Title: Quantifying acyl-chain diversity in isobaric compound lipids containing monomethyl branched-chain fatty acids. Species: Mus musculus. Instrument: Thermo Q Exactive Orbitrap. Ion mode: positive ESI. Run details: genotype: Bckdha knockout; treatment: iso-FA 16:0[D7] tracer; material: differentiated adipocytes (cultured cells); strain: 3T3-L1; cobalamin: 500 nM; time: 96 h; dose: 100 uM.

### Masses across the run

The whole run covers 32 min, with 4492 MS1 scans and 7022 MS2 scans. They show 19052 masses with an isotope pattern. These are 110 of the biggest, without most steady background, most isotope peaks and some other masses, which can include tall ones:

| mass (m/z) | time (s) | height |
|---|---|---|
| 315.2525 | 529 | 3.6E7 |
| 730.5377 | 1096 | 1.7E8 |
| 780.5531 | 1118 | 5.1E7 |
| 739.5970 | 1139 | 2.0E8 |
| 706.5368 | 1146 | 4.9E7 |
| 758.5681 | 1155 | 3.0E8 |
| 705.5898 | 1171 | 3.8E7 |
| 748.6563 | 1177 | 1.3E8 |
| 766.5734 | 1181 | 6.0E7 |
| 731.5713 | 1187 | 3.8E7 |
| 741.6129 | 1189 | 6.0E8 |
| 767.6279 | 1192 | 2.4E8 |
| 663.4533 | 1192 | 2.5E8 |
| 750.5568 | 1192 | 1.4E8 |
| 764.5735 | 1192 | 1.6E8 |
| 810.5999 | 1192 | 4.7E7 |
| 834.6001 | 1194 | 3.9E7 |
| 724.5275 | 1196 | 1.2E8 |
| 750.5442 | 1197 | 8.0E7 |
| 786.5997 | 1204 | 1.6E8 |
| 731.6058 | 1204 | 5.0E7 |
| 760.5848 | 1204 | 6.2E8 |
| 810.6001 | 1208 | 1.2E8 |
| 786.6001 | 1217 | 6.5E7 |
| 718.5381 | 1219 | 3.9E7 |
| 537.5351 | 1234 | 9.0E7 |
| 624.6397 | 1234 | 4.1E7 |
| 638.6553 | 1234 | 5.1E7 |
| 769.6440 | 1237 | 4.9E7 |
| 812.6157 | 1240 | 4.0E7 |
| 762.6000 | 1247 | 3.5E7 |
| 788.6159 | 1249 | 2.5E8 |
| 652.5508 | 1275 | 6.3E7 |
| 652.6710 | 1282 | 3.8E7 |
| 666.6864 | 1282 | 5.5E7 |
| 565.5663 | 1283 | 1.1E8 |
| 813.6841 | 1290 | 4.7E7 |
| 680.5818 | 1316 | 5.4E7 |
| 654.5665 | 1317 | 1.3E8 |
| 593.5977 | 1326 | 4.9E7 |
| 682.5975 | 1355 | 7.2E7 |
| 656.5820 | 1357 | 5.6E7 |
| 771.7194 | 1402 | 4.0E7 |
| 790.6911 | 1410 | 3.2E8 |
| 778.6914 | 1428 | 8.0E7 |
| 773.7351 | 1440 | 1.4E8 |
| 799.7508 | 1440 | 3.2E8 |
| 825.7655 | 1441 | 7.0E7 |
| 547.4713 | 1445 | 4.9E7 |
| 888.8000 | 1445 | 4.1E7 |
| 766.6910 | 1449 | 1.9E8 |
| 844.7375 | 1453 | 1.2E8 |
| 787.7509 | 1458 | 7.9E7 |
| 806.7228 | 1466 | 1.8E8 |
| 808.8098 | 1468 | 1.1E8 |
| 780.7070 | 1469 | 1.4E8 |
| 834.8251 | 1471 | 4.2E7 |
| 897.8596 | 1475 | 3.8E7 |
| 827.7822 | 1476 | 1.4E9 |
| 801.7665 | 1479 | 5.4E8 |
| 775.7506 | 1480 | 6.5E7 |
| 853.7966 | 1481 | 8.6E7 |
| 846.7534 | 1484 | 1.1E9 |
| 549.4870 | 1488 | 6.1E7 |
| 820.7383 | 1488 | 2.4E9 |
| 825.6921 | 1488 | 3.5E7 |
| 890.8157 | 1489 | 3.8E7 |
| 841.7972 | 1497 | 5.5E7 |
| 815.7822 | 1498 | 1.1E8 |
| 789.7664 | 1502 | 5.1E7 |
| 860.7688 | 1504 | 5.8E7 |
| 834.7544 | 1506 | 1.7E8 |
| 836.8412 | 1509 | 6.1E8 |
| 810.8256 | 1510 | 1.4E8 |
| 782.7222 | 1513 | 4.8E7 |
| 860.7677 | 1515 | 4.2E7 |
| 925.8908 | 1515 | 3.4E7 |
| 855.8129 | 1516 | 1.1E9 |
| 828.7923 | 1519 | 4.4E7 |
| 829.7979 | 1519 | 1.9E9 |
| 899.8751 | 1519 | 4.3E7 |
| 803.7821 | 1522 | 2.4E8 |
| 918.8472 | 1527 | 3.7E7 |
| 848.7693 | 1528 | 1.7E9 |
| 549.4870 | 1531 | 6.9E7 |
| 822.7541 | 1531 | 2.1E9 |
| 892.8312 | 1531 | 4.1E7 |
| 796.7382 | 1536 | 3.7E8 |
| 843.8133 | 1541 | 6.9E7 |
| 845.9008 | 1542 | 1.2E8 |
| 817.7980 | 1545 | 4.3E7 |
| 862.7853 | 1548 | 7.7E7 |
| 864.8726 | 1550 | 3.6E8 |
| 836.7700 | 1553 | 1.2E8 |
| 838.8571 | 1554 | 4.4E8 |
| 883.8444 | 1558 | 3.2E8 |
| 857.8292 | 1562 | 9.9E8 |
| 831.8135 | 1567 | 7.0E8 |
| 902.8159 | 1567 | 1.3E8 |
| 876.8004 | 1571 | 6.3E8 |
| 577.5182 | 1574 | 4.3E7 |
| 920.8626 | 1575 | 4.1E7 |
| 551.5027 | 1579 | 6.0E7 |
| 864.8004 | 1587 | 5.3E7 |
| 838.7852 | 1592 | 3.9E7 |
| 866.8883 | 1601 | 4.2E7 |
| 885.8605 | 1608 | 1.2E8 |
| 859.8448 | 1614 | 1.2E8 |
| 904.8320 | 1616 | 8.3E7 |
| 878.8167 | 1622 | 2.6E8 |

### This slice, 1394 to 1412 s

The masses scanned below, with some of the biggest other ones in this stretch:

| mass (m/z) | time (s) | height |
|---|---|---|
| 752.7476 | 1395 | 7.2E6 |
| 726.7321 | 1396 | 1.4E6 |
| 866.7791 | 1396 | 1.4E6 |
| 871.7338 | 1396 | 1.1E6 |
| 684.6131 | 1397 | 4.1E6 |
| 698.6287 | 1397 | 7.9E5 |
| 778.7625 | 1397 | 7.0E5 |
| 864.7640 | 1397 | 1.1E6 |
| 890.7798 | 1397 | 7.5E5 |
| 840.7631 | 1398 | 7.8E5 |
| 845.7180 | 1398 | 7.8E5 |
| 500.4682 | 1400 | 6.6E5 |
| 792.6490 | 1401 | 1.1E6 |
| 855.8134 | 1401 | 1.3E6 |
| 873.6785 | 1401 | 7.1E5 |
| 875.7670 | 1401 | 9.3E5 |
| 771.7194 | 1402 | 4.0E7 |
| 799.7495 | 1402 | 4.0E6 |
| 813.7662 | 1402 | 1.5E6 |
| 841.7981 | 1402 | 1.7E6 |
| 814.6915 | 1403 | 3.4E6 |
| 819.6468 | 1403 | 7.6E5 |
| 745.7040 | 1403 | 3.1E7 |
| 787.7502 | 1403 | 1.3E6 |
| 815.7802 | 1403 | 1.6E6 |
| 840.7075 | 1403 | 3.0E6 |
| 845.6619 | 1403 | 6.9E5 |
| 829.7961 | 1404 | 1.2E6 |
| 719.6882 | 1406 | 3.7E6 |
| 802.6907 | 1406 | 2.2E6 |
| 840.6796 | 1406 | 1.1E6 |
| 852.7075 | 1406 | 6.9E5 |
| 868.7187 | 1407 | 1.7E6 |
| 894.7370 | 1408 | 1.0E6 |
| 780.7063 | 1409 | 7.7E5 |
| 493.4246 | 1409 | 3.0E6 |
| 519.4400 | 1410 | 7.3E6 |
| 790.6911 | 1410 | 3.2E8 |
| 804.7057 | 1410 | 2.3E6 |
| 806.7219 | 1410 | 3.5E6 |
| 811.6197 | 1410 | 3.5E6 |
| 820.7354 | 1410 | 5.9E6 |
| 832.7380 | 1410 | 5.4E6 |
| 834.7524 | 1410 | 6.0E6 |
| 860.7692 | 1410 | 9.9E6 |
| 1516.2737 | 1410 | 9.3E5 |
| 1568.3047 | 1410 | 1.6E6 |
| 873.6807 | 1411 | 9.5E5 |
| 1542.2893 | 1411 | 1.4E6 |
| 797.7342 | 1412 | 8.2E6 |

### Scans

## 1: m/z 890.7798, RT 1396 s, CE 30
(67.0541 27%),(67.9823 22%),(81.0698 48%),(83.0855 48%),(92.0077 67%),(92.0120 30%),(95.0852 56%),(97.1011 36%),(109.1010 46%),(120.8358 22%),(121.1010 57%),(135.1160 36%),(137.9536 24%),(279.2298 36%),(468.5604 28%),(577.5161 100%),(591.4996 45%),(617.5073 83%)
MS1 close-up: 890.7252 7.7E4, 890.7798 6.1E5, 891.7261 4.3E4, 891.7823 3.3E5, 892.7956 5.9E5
Tentative composition C55H104NO7+. This scan alone may not settle the call.
Peaks:
  577.5161: C37H69O4+
  135.1160: C10H15+
  121.1010: C9H13+
  109.1010: C8H13+
  97.1011: C7H13+
  95.0852: C7H11+
  83.0855: C6H11+
  81.0698: C6H9+
  67.0541: C5H7+

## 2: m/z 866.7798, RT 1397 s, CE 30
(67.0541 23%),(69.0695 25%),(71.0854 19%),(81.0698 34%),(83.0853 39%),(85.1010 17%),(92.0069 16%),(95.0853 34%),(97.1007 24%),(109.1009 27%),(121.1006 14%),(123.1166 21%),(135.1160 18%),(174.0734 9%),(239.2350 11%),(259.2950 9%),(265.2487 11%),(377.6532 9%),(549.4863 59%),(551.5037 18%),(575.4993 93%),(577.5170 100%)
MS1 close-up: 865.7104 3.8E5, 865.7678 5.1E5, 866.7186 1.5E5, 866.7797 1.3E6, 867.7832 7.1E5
Tentative composition C53H104NO7+.
Peaks:
  577.5170: C37H69O4+
  551.5037: C35H67O4+
  549.4863: C35H65O4+
  135.1160: C10H15+
  123.1166: C9H15+
  121.1006: C9H13+
  109.1009: C8H13+
  97.1007: C7H13+
  95.0853: C7H11+
  85.1010: C6H13+
  83.0853: C6H11+
  81.0698: C6H9+
  71.0854: C5H11+
  69.0695: C5H9+
  67.0541: C5H7+

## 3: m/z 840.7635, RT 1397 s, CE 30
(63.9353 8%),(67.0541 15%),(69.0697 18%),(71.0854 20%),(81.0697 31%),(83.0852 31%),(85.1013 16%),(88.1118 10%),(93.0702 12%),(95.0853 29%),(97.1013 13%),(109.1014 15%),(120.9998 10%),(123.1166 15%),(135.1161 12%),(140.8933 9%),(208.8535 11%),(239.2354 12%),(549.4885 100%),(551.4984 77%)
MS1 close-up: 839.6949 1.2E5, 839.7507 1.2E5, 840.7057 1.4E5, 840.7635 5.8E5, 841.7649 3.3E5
The ion is C51H102NO7+. Class: Glycerolipids.
Peaks:
  239.2354: C16H31O+
  135.1161: C10H15+
  123.1166: C9H15+
  109.1014: C8H13+
  97.1013: C7H13+
  95.0853: C7H11+
  93.0702: C7H9+
  85.1013: C6H13+
  83.0852: C6H11+
  81.0697: C6H9+
  71.0854: C5H11+
  69.0697: C5H9+
  67.0541: C5H7+

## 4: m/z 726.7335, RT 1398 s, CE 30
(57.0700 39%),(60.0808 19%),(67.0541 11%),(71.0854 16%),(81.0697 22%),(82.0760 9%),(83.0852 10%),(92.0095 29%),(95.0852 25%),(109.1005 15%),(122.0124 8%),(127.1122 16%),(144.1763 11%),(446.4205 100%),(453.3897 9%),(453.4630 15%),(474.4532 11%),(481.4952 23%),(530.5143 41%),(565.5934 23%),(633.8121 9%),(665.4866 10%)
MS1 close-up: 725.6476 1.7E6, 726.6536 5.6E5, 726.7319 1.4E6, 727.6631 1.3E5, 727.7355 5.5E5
Tentative composition C46H96NO4+.
Peaks:
  530.5143: C32H68NO4+
  481.4952: C32H65O2+
  446.4205: C26H56NO4+
  127.1122: C8H15O+
  109.1005: C8H13+
  95.0852: C7H11+
  83.0852: C6H11+
  81.0697: C6H9+
  71.0854: C5H11+
  67.0541: C5H7+
  57.0700: C4H9+

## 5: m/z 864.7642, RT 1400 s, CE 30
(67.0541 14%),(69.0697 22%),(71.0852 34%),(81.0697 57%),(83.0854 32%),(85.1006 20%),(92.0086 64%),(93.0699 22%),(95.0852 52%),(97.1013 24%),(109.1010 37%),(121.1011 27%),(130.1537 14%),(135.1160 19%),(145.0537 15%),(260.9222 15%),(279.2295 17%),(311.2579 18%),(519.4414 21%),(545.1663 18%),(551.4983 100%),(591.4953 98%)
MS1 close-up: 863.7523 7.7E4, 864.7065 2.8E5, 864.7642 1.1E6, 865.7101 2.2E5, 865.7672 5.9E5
Tentative composition C53H102NO7+. This scan alone may not settle the call.
Peaks:
  591.4953: C37H67O5+
  311.2579: C19H35O3+
  135.1160: C10H15+
  121.1011: C9H13+
  109.1010: C8H13+
  97.1013: C7H13+
  95.0852: C7H11+
  93.0699: C7H9+
  85.1006: C6H13+
  83.0854: C6H11+
  81.0697: C6H9+
  71.0852: C5H11+
  69.0697: C5H9+
  67.0541: C5H7+

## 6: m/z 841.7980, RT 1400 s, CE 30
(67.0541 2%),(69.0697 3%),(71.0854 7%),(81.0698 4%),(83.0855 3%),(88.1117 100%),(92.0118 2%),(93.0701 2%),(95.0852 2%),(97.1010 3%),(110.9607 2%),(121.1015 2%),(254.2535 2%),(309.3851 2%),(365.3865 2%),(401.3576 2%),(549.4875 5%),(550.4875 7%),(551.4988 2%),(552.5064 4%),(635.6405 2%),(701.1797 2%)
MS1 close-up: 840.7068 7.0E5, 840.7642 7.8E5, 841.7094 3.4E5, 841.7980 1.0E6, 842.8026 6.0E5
Small ions: 88.1117 C5H14N+, 71.0854 C5H11+. No formula scored well. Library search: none.

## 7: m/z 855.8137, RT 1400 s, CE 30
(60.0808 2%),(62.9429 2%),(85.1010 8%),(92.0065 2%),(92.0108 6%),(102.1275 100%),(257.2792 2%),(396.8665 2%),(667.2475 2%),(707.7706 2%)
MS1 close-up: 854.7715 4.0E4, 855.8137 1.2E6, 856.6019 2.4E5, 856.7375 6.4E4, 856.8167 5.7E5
Small ions: 102.1275 C6H16N+, 85.1010 C6H13+. No formula scored well. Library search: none.

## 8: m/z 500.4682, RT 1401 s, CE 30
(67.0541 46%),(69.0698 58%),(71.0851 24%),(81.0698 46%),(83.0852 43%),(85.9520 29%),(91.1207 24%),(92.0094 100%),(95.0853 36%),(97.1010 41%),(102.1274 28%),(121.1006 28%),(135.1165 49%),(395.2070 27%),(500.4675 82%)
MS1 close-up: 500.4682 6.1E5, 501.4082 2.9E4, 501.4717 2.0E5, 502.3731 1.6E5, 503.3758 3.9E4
Small ions: 135.1165 C10H15+, 121.1006 C9H13+, 102.1274 C6H16N+, 97.1010 C7H13+, 95.0853 C7H11+, 83.0852 C6H11+, 81.0698 C6H9+, 71.0851 C5H11+, 69.0698 C5H9+, 67.0541 C5H7+. No formula scored well. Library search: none.

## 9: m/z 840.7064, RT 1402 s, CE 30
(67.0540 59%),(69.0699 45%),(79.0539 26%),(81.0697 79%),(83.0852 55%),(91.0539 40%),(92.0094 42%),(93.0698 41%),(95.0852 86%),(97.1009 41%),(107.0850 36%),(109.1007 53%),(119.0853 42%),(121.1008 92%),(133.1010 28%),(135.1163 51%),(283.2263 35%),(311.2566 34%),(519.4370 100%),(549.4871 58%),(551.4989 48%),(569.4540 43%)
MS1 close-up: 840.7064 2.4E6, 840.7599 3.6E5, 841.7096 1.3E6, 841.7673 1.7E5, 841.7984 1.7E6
The ion is C53H94NO6+.
Peaks:
  569.4540: C37H61O4+
  549.4871: C35H65O4+
  311.2566: C19H35O3+
  283.2263: C17H31O3+
  135.1163: C10H15+
  133.1010: C10H13+
  121.1008: C9H13+
  119.0853: C9H11+
  109.1007: C8H13+
  107.0850: C8H11+
  97.1009: C7H13+
  95.0852: C7H11+
  93.0698: C7H9+
  91.0539: C7H7+
  83.0852: C6H11+
  81.0697: C6H9+
  79.0539: C6H7+
  69.0699: C5H9+
  67.0540: C5H7+

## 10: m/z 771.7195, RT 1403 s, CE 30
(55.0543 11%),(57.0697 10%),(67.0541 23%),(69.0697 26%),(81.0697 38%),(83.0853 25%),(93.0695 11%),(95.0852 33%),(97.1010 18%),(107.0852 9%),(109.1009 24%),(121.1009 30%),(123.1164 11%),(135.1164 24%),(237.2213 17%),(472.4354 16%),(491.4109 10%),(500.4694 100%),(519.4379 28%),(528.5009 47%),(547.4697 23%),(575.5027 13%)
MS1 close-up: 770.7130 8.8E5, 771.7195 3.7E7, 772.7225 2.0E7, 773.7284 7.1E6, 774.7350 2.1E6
Small ions: 135.1164 C10H15+, 123.1164 C9H15+, 121.1009 C9H13+, 109.1009 C8H13+, 107.0852 C8H11+, 97.1010 C7H13+, 95.0852 C7H11+, 93.0695 C7H9+, 83.0853 C6H11+, 81.0697 C6H9+, 69.0697 C5H9+, 67.0541 C5H7+, 57.0697 C4H9+, 55.0543 C4H7+. No formula scored well. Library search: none.

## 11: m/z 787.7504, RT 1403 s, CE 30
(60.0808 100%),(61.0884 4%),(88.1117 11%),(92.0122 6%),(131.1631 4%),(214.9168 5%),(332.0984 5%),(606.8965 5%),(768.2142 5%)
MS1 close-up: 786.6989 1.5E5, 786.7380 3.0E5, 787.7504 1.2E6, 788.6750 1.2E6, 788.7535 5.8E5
Small ions: 88.1117 C5H14N+, 60.0808 C3H10N+. No formula scored well. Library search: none.

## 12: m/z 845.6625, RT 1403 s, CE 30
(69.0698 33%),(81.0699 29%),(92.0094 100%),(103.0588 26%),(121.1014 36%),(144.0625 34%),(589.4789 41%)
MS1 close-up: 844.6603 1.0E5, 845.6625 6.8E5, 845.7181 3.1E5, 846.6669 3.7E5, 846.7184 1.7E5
Tentative composition C53H90NaO6+.
Peaks:
  589.4789: C35H66NaO5+
  121.1014: C9H13+
  81.0699: C6H9+
  69.0698: C5H9+

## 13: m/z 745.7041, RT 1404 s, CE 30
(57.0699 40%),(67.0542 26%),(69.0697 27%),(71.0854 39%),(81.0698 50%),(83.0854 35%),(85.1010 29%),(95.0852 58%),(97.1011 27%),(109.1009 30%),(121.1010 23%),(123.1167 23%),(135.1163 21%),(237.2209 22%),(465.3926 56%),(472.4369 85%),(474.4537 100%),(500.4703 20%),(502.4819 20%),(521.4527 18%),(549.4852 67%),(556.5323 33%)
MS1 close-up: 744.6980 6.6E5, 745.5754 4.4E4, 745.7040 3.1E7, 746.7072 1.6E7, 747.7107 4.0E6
Small ions: 135.1163 C10H15+, 123.1167 C9H15+, 121.1010 C9H13+, 109.1009 C8H13+, 97.1011 C7H13+, 95.0852 C7H11+, 85.1010 C6H13+, 83.0854 C6H11+, 81.0698 C6H9+, 71.0854 C5H11+, 69.0697 C5H9+, 67.0542 C5H7+, 57.0699 C4H9+. No formula scored well. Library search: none.

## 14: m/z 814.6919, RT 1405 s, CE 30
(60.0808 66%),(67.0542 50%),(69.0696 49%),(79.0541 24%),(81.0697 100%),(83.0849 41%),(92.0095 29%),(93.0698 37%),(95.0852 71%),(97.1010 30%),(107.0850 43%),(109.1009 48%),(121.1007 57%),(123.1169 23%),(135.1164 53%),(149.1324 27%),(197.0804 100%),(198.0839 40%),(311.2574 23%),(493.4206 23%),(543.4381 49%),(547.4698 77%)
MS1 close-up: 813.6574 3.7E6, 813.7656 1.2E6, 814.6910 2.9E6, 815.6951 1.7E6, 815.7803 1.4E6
The ion is C51H92NO6+. This scan alone may not settle the call.
Peaks:
  547.4698: C35H63O4+
  543.4381: C35H59O4+
  311.2574: C19H35O3+
  197.0804: C10H13O4+
  149.1324: C11H17+
  135.1164: C10H15+
  123.1169: C9H15+
  121.1007: C9H13+
  109.1009: C8H13+
  107.0850: C8H11+
  97.1010: C7H13+
  95.0852: C7H11+
  93.0698: C7H9+
  83.0849: C6H11+
  81.0697: C6H9+
  79.0541: C6H7+
  69.0696: C5H9+
  67.0542: C5H7+

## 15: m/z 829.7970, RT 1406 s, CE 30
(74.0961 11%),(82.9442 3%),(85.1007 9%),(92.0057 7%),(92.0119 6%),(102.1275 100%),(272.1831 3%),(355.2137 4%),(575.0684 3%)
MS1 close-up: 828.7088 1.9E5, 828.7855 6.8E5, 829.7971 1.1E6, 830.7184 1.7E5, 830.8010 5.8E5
Small ions: 102.1275 C6H16N+, 85.1007 C6H13+, 74.0961 C4H12N+. No formula scored well. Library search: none.

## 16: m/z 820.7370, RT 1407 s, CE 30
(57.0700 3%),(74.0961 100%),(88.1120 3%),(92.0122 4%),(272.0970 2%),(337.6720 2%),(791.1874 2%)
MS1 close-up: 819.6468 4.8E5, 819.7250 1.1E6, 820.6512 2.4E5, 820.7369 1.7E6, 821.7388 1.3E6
Tentative composition C51H98NO6+.

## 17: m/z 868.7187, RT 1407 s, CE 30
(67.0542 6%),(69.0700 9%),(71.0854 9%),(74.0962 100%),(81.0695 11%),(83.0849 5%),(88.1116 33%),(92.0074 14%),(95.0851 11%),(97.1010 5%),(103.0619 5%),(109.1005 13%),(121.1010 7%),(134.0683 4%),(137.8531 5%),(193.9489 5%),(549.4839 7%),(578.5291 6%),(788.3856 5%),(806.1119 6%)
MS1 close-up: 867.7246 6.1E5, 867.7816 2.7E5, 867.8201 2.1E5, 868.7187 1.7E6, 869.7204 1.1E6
Small ions: 121.1010 C9H13+, 109.1005 C8H13+, 97.1010 C7H13+, 95.0851 C7H11+, 88.1116 C5H14N+, 83.0849 C6H11+, 81.0695 C6H9+, 74.0962 C4H12N+, 71.0854 C5H11+, 69.0700 C5H9+, 67.0542 C5H7+. No formula scored well. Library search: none.

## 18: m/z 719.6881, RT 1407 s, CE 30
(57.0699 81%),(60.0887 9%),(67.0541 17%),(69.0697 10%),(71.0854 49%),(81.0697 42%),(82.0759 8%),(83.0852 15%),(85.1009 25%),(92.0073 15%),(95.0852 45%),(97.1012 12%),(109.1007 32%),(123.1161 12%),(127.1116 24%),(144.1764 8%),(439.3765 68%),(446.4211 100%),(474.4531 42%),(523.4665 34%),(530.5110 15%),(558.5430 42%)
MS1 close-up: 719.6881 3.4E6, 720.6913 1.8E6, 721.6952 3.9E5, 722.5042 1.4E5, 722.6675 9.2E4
Small ions: 127.1116 C8H15O+, 123.1161 C9H15+, 109.1007 C8H13+, 97.1012 C7H13+, 95.0852 C7H11+, 85.1009 C6H13+, 83.0852 C6H11+, 81.0697 C6H9+, 71.0854 C5H11+, 69.0697 C5H9+, 67.0541 C5H7+, 57.0699 C4H9+. No formula scored well. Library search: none.

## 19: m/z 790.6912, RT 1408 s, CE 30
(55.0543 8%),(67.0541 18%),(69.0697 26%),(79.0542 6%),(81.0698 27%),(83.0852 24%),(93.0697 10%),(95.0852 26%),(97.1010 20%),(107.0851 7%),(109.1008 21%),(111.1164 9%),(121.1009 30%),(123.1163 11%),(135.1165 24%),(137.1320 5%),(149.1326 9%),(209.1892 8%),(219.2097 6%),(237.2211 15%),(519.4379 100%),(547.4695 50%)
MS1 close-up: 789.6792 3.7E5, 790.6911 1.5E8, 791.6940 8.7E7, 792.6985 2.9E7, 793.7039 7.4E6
Lipid: TG 46:3 (C49H88O6, [M+NH4]+).
Peaks:
  547.4695: C35H63O4+
  519.4379: C33H59O4+
  237.2211: C16H29O+
  219.2097: C16H27+
  209.1892: C14H25O+
  149.1326: C11H17+
  137.1320: C10H17+
  135.1165: C10H15+
  123.1163: C9H15+
  121.1009: C9H13+
  111.1164: C8H15+
  109.1008: C8H13+
  107.0851: C8H11+
  97.1010: C7H13+
  95.0852: C7H11+
  93.0697: C7H9+
  83.0852: C6H11+
  81.0698: C6H9+
  79.0542: C6H7+
  69.0697: C5H9+
  67.0541: C5H7+
  55.0543: C4H7+

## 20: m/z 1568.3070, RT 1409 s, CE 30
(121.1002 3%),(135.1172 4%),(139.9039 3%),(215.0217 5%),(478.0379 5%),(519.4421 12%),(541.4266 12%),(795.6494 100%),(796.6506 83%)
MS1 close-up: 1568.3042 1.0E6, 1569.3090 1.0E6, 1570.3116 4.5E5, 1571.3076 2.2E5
Elutes with scan 19, and the two masses fit one molecule, C49H88O6, as [M+NH4]+ there and [2M+Na]+ here. So this ion is probably C98H176NaO12+.

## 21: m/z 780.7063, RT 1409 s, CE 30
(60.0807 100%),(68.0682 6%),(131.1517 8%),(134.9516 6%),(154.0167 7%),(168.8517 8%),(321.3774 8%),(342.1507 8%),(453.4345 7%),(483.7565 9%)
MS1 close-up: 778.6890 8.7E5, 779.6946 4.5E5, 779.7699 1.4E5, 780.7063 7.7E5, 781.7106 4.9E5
Tentative composition C48H94NO6+. This scan alone may not settle the call.

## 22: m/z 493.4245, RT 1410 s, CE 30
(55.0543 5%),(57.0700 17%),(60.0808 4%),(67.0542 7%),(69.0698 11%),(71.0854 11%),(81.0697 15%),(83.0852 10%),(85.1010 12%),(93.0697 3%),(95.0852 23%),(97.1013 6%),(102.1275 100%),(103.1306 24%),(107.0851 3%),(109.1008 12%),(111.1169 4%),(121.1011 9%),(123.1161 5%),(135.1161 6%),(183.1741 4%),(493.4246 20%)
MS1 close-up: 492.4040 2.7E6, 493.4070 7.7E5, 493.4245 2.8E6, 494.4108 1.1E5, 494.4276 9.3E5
Tentative composition C31H57O4+. This spectrum alone may not be enough to confirm it.

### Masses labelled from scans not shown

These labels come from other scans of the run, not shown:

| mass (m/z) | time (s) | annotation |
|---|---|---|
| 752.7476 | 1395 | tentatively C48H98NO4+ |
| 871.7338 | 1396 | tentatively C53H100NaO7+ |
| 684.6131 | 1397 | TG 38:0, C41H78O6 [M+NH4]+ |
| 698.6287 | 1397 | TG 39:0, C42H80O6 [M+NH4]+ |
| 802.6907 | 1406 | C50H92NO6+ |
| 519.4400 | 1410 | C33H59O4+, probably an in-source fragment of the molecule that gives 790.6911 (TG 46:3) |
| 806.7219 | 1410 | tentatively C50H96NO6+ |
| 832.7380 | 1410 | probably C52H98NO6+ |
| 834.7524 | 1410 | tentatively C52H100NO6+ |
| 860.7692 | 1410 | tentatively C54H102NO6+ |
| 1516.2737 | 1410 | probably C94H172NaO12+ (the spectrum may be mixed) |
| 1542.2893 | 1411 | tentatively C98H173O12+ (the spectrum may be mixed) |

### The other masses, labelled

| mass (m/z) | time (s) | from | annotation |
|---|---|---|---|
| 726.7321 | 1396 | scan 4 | tentatively C46H96NO4+ |
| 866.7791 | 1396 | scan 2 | tentatively C53H104NO7+ |
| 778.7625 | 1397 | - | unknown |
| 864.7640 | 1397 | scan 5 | tentatively C53H102NO7+ |
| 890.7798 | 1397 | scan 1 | tentatively C55H104NO7+ |
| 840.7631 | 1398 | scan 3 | C51H102NO7+ |
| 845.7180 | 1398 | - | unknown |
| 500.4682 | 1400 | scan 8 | unknown |
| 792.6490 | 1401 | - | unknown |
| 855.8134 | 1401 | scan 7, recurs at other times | unknown (perhaps background, or a peak's tail) |
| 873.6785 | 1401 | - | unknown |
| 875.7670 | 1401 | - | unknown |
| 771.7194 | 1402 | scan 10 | unknown |
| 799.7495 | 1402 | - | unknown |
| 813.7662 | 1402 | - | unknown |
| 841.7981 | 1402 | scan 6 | unknown |
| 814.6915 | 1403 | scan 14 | probably C51H92NO6+ |
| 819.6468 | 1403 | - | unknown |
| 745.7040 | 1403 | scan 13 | unknown |
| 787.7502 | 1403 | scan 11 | unknown |
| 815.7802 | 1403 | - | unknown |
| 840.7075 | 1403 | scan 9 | C53H94NO6+ |
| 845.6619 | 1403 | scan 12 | tentatively C53H90NaO6+ |
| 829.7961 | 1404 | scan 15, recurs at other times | unknown (perhaps background, or a peak's tail) |
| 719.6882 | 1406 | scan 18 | unknown |
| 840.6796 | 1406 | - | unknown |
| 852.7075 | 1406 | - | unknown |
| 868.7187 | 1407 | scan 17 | unknown |
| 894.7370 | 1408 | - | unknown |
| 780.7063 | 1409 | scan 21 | tentatively C48H94NO6+ |
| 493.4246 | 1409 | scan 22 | tentatively C31H57O4+ |
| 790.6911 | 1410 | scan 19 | TG 46:3, C49H88O6 [M+NH4]+ |
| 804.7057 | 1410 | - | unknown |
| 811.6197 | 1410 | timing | probably [M+K]+ of the molecule that gives 790.6911 (TG 46:3) |
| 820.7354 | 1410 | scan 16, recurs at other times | tentatively C51H98NO6+ (perhaps background, or a peak's tail) |
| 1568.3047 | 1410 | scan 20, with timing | probably [2M+Na]+ of the molecule that gives 790.6911 (TG 46:3) |
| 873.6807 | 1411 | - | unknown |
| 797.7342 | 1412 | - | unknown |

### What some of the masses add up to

- At 1410 s, 4 masses probably come from one molecule, TG 46:3 (C49H88O6): 790.6911 [M+NH4]+, 811.6197 [M+K]+, 1568.3047 [2M+Na]+ and 519.4400 fragment.